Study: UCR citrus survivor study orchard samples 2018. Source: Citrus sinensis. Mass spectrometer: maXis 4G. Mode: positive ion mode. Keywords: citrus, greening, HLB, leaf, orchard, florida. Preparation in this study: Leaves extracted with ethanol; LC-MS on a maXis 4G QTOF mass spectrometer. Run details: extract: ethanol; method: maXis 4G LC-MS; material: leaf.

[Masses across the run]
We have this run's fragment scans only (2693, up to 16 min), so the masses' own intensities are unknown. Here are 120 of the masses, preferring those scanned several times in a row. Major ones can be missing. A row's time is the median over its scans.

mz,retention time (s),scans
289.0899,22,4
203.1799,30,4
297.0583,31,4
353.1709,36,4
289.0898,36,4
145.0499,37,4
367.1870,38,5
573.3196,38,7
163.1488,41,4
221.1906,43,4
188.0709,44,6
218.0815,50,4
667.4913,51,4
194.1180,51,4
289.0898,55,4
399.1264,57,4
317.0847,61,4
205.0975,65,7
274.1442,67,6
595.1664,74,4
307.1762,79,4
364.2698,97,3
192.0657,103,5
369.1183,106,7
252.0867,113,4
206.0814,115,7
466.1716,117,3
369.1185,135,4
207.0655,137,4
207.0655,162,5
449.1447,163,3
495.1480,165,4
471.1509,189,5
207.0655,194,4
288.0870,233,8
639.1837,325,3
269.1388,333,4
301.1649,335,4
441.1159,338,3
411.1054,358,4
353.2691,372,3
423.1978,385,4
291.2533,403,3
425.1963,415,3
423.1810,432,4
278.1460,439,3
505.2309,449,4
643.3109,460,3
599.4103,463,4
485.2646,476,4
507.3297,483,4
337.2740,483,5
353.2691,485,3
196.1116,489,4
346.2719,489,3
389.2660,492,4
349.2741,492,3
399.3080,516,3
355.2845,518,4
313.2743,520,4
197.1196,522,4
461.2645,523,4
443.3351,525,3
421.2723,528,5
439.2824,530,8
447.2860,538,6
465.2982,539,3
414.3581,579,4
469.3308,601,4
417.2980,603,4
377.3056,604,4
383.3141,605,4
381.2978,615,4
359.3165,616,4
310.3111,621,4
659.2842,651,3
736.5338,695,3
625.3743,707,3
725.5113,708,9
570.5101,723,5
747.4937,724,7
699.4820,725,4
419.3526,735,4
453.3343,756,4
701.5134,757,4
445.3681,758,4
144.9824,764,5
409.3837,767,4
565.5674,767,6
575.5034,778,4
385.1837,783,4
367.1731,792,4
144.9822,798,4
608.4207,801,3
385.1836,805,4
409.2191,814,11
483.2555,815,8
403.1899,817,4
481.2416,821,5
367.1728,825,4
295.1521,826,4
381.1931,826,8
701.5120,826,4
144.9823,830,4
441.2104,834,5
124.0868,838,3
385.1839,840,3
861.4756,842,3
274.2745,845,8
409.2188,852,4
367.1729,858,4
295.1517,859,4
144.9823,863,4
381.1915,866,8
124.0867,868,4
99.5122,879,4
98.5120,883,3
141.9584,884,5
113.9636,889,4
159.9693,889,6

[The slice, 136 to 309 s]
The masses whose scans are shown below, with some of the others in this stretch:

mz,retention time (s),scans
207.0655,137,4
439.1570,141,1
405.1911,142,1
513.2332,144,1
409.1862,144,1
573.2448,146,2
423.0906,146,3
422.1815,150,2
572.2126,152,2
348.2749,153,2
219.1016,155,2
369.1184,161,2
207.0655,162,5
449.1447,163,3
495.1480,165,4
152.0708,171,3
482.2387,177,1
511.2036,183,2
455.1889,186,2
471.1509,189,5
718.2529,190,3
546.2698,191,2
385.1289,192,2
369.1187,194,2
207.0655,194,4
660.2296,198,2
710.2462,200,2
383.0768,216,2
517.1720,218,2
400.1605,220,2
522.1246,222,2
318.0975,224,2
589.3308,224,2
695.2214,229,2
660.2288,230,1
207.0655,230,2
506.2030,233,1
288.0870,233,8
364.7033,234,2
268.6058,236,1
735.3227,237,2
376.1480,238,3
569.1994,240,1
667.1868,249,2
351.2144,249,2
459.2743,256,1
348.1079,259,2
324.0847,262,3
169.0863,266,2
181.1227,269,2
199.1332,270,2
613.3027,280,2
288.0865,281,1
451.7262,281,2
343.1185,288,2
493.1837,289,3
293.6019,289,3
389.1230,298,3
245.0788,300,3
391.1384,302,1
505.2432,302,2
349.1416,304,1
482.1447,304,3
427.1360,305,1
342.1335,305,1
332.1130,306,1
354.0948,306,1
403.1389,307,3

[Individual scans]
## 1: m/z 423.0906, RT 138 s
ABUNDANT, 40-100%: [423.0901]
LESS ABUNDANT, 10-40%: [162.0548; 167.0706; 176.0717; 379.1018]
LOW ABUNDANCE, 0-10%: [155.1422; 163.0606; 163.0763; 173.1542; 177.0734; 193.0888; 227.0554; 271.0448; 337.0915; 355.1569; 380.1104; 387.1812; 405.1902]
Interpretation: C17H20NaO11+; most likely C17H20O11 as [M+Na]+. No structure assigned.

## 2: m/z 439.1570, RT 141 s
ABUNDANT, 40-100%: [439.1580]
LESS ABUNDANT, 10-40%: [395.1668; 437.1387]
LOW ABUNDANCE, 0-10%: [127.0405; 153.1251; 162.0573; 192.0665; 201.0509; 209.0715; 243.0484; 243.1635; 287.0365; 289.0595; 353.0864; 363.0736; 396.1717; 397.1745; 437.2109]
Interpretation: Ion formula C19H28NaO10+; adduct and structure open. A better scan would help confirm this.

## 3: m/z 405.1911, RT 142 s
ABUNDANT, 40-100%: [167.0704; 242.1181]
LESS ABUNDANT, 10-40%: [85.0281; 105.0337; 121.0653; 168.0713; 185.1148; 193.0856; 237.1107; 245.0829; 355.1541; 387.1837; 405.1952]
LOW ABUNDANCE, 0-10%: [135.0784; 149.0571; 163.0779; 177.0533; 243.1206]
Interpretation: C22H29O7+; most likely C22H28O7 as [M+H]+. No structure assigned.
Annotated peaks:
- 405.1952 C22H29O7+ precursor
- 355.1541 C21H23O5+
- 193.0856 C11H13O3+
- 167.0704 C9H11O3+
- 121.0653 C8H9O+
- 105.0337 C7H5O+
- 85.0281 C4H5O2+

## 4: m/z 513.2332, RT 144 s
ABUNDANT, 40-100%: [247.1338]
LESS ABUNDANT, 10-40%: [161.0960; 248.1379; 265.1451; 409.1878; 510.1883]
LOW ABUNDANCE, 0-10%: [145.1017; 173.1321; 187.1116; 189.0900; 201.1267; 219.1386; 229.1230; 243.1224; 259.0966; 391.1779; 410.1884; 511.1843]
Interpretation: C25H37O11+; most likely C25H36O11 as [M+H]+. No structure assigned.
Annotated peaks:
- 259.0966 C15H15O4+
- 247.1338 C15H19O3+
- 243.1224 C12H19O5+
- 229.1230 C15H17O2+
- 219.1386 C14H19O2+
- 201.1267 C14H17O+
- 187.1116 C13H15O+
- 173.1321 C13H17+
- 161.0960 C11H13O+
- 145.1017 C11H13+

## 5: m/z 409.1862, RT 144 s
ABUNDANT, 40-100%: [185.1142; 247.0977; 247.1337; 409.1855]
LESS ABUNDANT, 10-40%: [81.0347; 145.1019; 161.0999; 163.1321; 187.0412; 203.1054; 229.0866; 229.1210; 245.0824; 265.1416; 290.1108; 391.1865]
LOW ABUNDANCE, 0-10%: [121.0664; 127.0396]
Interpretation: C21H29O8+; most likely C21H28O8 as [M+H]+. No structure assigned.

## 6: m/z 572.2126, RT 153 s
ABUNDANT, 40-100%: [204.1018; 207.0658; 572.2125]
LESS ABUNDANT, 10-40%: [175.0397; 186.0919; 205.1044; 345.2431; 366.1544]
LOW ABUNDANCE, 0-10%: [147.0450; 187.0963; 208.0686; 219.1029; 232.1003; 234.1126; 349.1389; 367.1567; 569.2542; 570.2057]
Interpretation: Ion formula probably C29H34NO11+. A better scan would help confirm this.
Annotated peaks:
- 366.1544 C18H24NO7+
- 234.1126 C13H16NO3+
- 207.0658 C11H11O4+
- 204.1018 C12H14NO2+
- 186.0919 C12H12NO+
- 175.0397 C10H7O3+
- 147.0450 C9H7O2+

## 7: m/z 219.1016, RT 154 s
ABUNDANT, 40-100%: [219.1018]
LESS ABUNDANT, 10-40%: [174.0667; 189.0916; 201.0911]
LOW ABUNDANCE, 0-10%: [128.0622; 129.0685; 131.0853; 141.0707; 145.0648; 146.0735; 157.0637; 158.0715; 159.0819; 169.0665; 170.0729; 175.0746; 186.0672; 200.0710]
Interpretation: Ion formula C13H15O3+; adduct and structure open.
Annotated peaks:
- 219.1018 C13H15O3+ precursor
- 201.0911 C13H13O2+ (H2O lost)
- 189.0916 C12H13O2+ (CH2O lost)
- 186.0672 C12H10O2+•
- 175.0746 C11H11O2+ (C2H4O lost)
- 174.0667 C11H10O2+•
- 170.0729 C12H10O+•
- 146.0735 C10H10O+•
- 145.0648 C10H9O+ (C3H6O2 lost)
- 141.0707 C11H9+ (C2H6O3 lost)
- 131.0853 C10H11+ (C3H4O3 lost)
- 128.0622 C10H8+•

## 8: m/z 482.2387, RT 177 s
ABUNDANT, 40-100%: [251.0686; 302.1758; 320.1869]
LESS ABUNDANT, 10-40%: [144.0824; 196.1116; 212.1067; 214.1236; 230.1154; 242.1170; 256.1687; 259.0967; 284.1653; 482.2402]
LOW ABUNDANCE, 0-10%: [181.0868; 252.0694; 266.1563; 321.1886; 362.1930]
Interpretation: C24H36NO9+; most likely C24H35NO9 as [M+H]+. No structure assigned.
Annotated peaks:
- 482.2402 C24H36NO9+ precursor
- 320.1869 C18H26NO4+
- 302.1758 C18H24NO3+
- 284.1653 C18H22NO2+
- 259.0967 C15H15O4+
- 256.1687 C17H22NO+
- 242.1170 C15H16NO2+
- 214.1236 C14H16NO+
- 212.1067 C14H14NO+
- 196.1116 C14H14N+
- 181.0868 C10H13O3+

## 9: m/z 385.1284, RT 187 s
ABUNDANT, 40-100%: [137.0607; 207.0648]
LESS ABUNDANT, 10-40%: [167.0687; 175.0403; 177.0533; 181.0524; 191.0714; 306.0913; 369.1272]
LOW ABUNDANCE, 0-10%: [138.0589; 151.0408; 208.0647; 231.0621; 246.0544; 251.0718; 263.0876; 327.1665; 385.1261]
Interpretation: Ion formula C21H21O7+; adduct and structure open.
Annotated peaks:
- 385.1261 C21H21O7+ precursor
- 207.0648 C11H11O4+
- 137.0607 C8H9O2+

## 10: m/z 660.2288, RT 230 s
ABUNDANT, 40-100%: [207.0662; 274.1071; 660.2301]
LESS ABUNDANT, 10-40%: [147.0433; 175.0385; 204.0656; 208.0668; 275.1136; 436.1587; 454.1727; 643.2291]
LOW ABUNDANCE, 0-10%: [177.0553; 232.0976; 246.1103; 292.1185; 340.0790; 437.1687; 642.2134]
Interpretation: Ion formula C32H38NO14+; adduct and structure open.
Annotated peaks:
- 660.2301 C32H38NO14+ precursor
- 454.1727 C21H28NO10+
- 436.1587 C21H26NO9+
- 292.1185 C15H18NO5+
- 275.1136 C12H19O7+
- 274.1071 C15H16NO4+
- 232.0976 C13H14NO3+
- 207.0662 C11H11O4+
- 204.0656 C11H10NO3+
- 177.0553 C10H9O3+
- 175.0385 C10H7O3+
- 147.0433 C9H7O2+

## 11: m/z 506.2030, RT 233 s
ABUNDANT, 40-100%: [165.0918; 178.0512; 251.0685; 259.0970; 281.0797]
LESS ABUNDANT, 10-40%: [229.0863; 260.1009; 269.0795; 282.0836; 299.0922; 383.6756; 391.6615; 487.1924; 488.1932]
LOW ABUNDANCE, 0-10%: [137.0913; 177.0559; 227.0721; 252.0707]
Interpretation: Ion formula probably C25H32NO10+. This spectrum alone may not be enough to confirm it.

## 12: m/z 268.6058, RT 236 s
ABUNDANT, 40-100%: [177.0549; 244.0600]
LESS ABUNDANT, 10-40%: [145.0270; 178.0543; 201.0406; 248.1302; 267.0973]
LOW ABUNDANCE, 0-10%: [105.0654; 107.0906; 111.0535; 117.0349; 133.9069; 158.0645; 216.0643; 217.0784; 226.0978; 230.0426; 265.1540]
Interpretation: Not annotated.

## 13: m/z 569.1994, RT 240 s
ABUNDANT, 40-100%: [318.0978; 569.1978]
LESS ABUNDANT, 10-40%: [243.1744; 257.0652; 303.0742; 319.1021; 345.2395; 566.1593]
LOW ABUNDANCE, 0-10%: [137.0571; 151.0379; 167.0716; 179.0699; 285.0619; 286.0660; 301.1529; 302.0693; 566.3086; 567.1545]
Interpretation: Ion formula C28H34NaO11+; adduct and structure open. Another ion of the same compound would help confirm this.

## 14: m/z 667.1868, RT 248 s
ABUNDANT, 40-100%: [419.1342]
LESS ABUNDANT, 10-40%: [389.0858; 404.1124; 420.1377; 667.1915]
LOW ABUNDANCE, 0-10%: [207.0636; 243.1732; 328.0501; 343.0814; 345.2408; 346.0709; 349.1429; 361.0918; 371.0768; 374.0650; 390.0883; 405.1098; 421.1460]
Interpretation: C30H35O17+; most likely C30H34O17 as [M+H]+. No structure assigned. Class: Flavonoids.
Annotated peaks:
- 667.1915 C30H35O17+ precursor
- 419.1342 C21H23O9+
- 389.0858 C19H17O9+
- 361.0918 C18H17O8+

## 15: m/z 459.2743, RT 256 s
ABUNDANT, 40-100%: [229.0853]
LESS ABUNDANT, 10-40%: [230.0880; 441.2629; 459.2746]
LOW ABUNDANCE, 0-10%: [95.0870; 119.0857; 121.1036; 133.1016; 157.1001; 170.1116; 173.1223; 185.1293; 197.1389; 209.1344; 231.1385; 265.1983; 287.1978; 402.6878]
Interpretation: Ion formula C27H39O6+; adduct and structure open.
Annotated peaks:
- 459.2746 C27H39O6+ precursor
- 441.2629 C27H37O5+ (H2O lost)
- 231.1385 C15H19O2+
- 229.0853 C14H13O3+
- 133.1016 C10H13+
- 119.0857 C9H11+
Ranked candidates for C27H38O6 [M+H]+:
- Ganolactone B, CC1(C2CC(=O)C3(C)C4=C(C(=O)CC23C)C2(C)CCC(O)C(C)(C)C2CC4O)CCC(=O)O1 (0.14)
- 20(21)-dehydrolucidenic acid N, C=C(CCC(=O)O)C1CC(=O)C2(C)C3=C(C(=O)CC12C)C1(C)CCC(O)C(C)(C)C1CC3O (0.10)
- not listed (0.76)

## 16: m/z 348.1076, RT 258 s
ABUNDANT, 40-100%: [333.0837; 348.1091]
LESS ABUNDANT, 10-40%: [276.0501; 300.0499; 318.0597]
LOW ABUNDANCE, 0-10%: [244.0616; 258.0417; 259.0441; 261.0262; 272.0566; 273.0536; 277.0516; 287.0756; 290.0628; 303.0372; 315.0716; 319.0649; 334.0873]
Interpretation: C17H18NO7+; most likely C17H17NO7 as [M+H]+. No structure assigned. Class: Quinolines and derivatives.
Annotated peaks:
- 348.1091 C17H18NO7+ precursor
- 333.0837 C16H15NO7+•
- 318.0597 C15H12NO7+ (C2H6 lost)
- 300.0499 C15H10NO6+
- 276.0501 C13H10NO6+ (C4H8O lost)
Ranked candidates for C17H17NO7 [M+H]+:
- 1,6-dihydroxy-2,3,4,5-tetramethoxy-10H-acridin-9-one, COc1c(OC)c(O)c2c(=O)c3ccc(O)c(OC)c3[nH]c2c1OC (0.19)
- not listed (0.81)

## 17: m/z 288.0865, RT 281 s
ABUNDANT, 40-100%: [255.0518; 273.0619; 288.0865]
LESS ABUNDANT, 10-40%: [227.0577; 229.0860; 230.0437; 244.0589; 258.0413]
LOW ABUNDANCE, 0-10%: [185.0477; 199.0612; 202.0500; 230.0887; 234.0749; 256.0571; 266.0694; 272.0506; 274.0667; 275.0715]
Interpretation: Ion formula C15H14NO5+; adduct and structure open. A better scan would help confirm this.

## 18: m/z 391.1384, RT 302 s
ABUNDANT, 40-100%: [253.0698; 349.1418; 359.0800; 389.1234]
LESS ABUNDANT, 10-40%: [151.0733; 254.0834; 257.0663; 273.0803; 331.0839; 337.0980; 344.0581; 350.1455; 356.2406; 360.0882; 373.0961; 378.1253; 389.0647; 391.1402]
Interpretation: Ion formula probably C20H23O8+. A better scan would help confirm this. Much of the strong signal is not assigned to this ion.

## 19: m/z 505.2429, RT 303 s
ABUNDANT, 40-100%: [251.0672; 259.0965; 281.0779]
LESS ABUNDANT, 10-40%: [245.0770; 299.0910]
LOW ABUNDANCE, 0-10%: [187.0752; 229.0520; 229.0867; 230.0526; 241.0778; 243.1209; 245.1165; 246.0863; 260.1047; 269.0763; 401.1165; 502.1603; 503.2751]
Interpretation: Ion formula C27H37O9+; adduct and structure open. A better scan would help confirm this. Much of the strong signal is not assigned to this ion.

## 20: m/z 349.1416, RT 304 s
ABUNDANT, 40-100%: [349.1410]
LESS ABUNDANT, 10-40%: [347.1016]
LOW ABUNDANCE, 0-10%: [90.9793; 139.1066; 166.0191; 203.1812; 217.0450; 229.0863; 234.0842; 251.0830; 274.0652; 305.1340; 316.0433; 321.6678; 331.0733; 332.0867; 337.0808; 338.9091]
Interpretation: Ion formula probably C20H22NaO4+. Another ion of the same compound would help confirm this.

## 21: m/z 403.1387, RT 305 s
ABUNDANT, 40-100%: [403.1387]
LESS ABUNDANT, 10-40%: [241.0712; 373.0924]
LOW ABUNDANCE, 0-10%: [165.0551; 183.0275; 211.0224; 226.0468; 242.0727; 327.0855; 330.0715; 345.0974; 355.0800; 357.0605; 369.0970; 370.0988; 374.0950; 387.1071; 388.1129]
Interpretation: [M+H]+ of C21H22O8; a weak lead is Nobiletin, COc1ccc(-c2cc(=O)c3c(OC)c(OC)c(OC)c(OC)c3o2)cc1OC or something close to it. Class: Flavonoids.
Annotated peaks:
- 403.1387 C21H23O8+ precursor
- 387.1071 C20H19O8+ (CH4 lost)
- 373.0924 C19H17O8+ (C2H6 lost)
- 369.0970 C20H17O7+
- 355.0800 C19H15O7+
- 345.0974 C18H17O7+ (C3H6O lost)
- 327.0855 C18H15O6+ (C3H8O2 lost)
- 241.0712 C11H13O6+
- 226.0468 C10H10O6+•
- 165.0551 C9H9O3+
Ranked candidates for C21H22O8 [M+H]+:
- Nobiletin, COc1ccc(-c2cc(=O)c3c(OC)c(OC)c(OC)c(OC)c3o2)cc1OC (0.11)
- 2-(2,6-dimethoxyphenyl)-5,6,7,8-tetramethoxychromen-4-one, COc1cccc(OC)c1-c1cc(=O)c2c(OC)c(OC)c(OC)c(OC)c2o1 (0.09)
- not listed (0.80)

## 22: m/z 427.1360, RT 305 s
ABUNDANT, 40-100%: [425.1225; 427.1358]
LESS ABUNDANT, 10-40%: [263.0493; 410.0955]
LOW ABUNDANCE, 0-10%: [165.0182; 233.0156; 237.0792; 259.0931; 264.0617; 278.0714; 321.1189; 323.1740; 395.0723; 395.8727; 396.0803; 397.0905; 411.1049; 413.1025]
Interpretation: Ion formula C21H24NaO8+; adduct and structure open. A better scan would help confirm this.

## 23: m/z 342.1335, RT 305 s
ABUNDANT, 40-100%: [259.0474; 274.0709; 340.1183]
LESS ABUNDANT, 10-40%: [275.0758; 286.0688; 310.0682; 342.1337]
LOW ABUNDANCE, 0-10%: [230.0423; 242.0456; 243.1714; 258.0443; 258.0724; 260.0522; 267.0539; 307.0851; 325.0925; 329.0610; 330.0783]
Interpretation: C19H20NO5+; most likely C19H19NO5 as [M+H]+. No structure assigned. A better scan would help confirm this.
Annotated peaks:
- 342.1337 C19H20NO5+ precursor
- 274.0709 C14H12NO5+ (C5H8 lost)
- 259.0474 C13H9NO5+•
- 242.0456 C13H8NO4+

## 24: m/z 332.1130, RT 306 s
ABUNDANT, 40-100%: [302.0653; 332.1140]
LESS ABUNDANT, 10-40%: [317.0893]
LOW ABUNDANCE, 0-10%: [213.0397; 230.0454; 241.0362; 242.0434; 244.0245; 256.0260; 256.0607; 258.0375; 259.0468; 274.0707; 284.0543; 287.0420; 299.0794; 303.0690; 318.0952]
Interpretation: [M+H]+ of C17H17NO6; a weak lead is Citibrasine, COc1c(OC)c(OC)c2c(c1O)c(=O)c1cccc(O)c1n2C or something close to it. Class: Quinolines and derivatives.
Annotated peaks:
- 332.1140 C17H18NO6+ precursor
- 317.0893 C16H15NO6+•
- 302.0653 C15H12NO6+ (C2H6 lost)
- 274.0707 C14H12NO5+ (C3H6O lost)
- 259.0468 C13H9NO5+•
- 230.0454 C12H8NO4+
Ranked candidates for C17H17NO6 [M+H]+:
- Citibrasine, COc1c(OC)c(OC)c2c(c1O)c(=O)c1cccc(O)c1n2C (0.19)
- not listed (0.81)

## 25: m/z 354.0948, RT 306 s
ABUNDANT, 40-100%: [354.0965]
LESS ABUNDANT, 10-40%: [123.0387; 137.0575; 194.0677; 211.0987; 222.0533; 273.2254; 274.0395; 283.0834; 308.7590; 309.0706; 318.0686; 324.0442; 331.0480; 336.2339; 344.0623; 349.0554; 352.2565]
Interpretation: Comes out with scan 24, and together they fit one molecule, C17H17NO6, as [M+H]+ there and [M+Na]+ here. The ion is then C17H17NNaO6+.

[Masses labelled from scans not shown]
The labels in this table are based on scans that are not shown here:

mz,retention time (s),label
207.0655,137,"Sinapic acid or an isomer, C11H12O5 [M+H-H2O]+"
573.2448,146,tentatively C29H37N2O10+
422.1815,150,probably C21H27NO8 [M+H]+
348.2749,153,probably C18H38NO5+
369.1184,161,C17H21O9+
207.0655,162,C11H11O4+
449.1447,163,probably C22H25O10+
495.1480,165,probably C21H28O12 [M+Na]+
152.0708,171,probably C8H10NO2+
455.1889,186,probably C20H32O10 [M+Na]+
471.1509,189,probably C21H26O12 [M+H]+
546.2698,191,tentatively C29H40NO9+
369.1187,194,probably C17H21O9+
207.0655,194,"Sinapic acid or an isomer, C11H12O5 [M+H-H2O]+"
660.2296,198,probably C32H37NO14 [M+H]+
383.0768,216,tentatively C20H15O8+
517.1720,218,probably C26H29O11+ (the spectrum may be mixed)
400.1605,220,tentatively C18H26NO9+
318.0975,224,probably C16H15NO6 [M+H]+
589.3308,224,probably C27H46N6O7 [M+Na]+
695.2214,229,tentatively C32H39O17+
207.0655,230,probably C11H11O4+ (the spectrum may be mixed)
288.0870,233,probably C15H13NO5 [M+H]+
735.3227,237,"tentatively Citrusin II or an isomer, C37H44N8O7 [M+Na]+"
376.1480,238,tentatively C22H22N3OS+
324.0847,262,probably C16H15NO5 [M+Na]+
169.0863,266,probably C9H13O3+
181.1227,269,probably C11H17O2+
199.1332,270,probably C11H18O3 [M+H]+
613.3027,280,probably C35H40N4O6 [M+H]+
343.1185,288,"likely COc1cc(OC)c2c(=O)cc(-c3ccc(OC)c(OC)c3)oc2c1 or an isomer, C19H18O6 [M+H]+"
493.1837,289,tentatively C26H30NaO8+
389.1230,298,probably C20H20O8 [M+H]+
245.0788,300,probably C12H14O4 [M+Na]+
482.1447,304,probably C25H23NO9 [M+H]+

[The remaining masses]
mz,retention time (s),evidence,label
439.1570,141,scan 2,probably C19H28NaO10+
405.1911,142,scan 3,probably C22H28O7 [M+H]+
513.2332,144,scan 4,probably C25H36O11 [M+H]+
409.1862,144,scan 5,probably C21H28O8 [M+H]+
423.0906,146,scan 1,probably C17H20O11 [M+Na]+
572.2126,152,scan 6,tentatively C29H34NO11+
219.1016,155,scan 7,C13H15O3+
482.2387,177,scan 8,probably C24H35NO9 [M+H]+
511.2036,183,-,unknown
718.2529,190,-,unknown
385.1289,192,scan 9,C21H21O7+
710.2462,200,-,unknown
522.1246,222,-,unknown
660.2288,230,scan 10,C32H38NO14+
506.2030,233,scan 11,tentatively C25H32NO10+
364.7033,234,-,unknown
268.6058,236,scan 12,unknown
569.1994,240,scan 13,probably C28H34NaO11+
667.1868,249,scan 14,probably C30H34O17 [M+H]+
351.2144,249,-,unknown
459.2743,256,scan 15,C27H39O6+
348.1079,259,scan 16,probably C17H17NO7 [M+H]+
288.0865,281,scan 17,probably C15H14NO5+
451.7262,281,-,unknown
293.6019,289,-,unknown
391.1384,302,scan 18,tentatively C20H23O8+ (the spectrum may be mixed)
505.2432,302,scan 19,probably C27H37O9+ (the spectrum may be mixed)
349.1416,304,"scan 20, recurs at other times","tentatively C20H22NaO4+ (perhaps background, or a peak's tail)"
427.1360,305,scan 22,probably C21H24NaO8+
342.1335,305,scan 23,probably C19H19NO5 [M+H]+
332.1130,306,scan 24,"tentatively Citibrasine or an isomer, C17H17NO6 [M+H]+"
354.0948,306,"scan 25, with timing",probably [M+Na]+ of the molecule that gives 332.1130 (tentatively Citibrasine or an isomer)
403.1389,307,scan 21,"tentatively Nobiletin or an isomer, C21H22O8 [M+H]+"

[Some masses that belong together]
- At 306 s, 2 masses probably come from one molecule, tentatively Citibrasine or an isomer (C17H17NO6): 332.1130 [M+H]+ and 354.0948 [M+Na]+.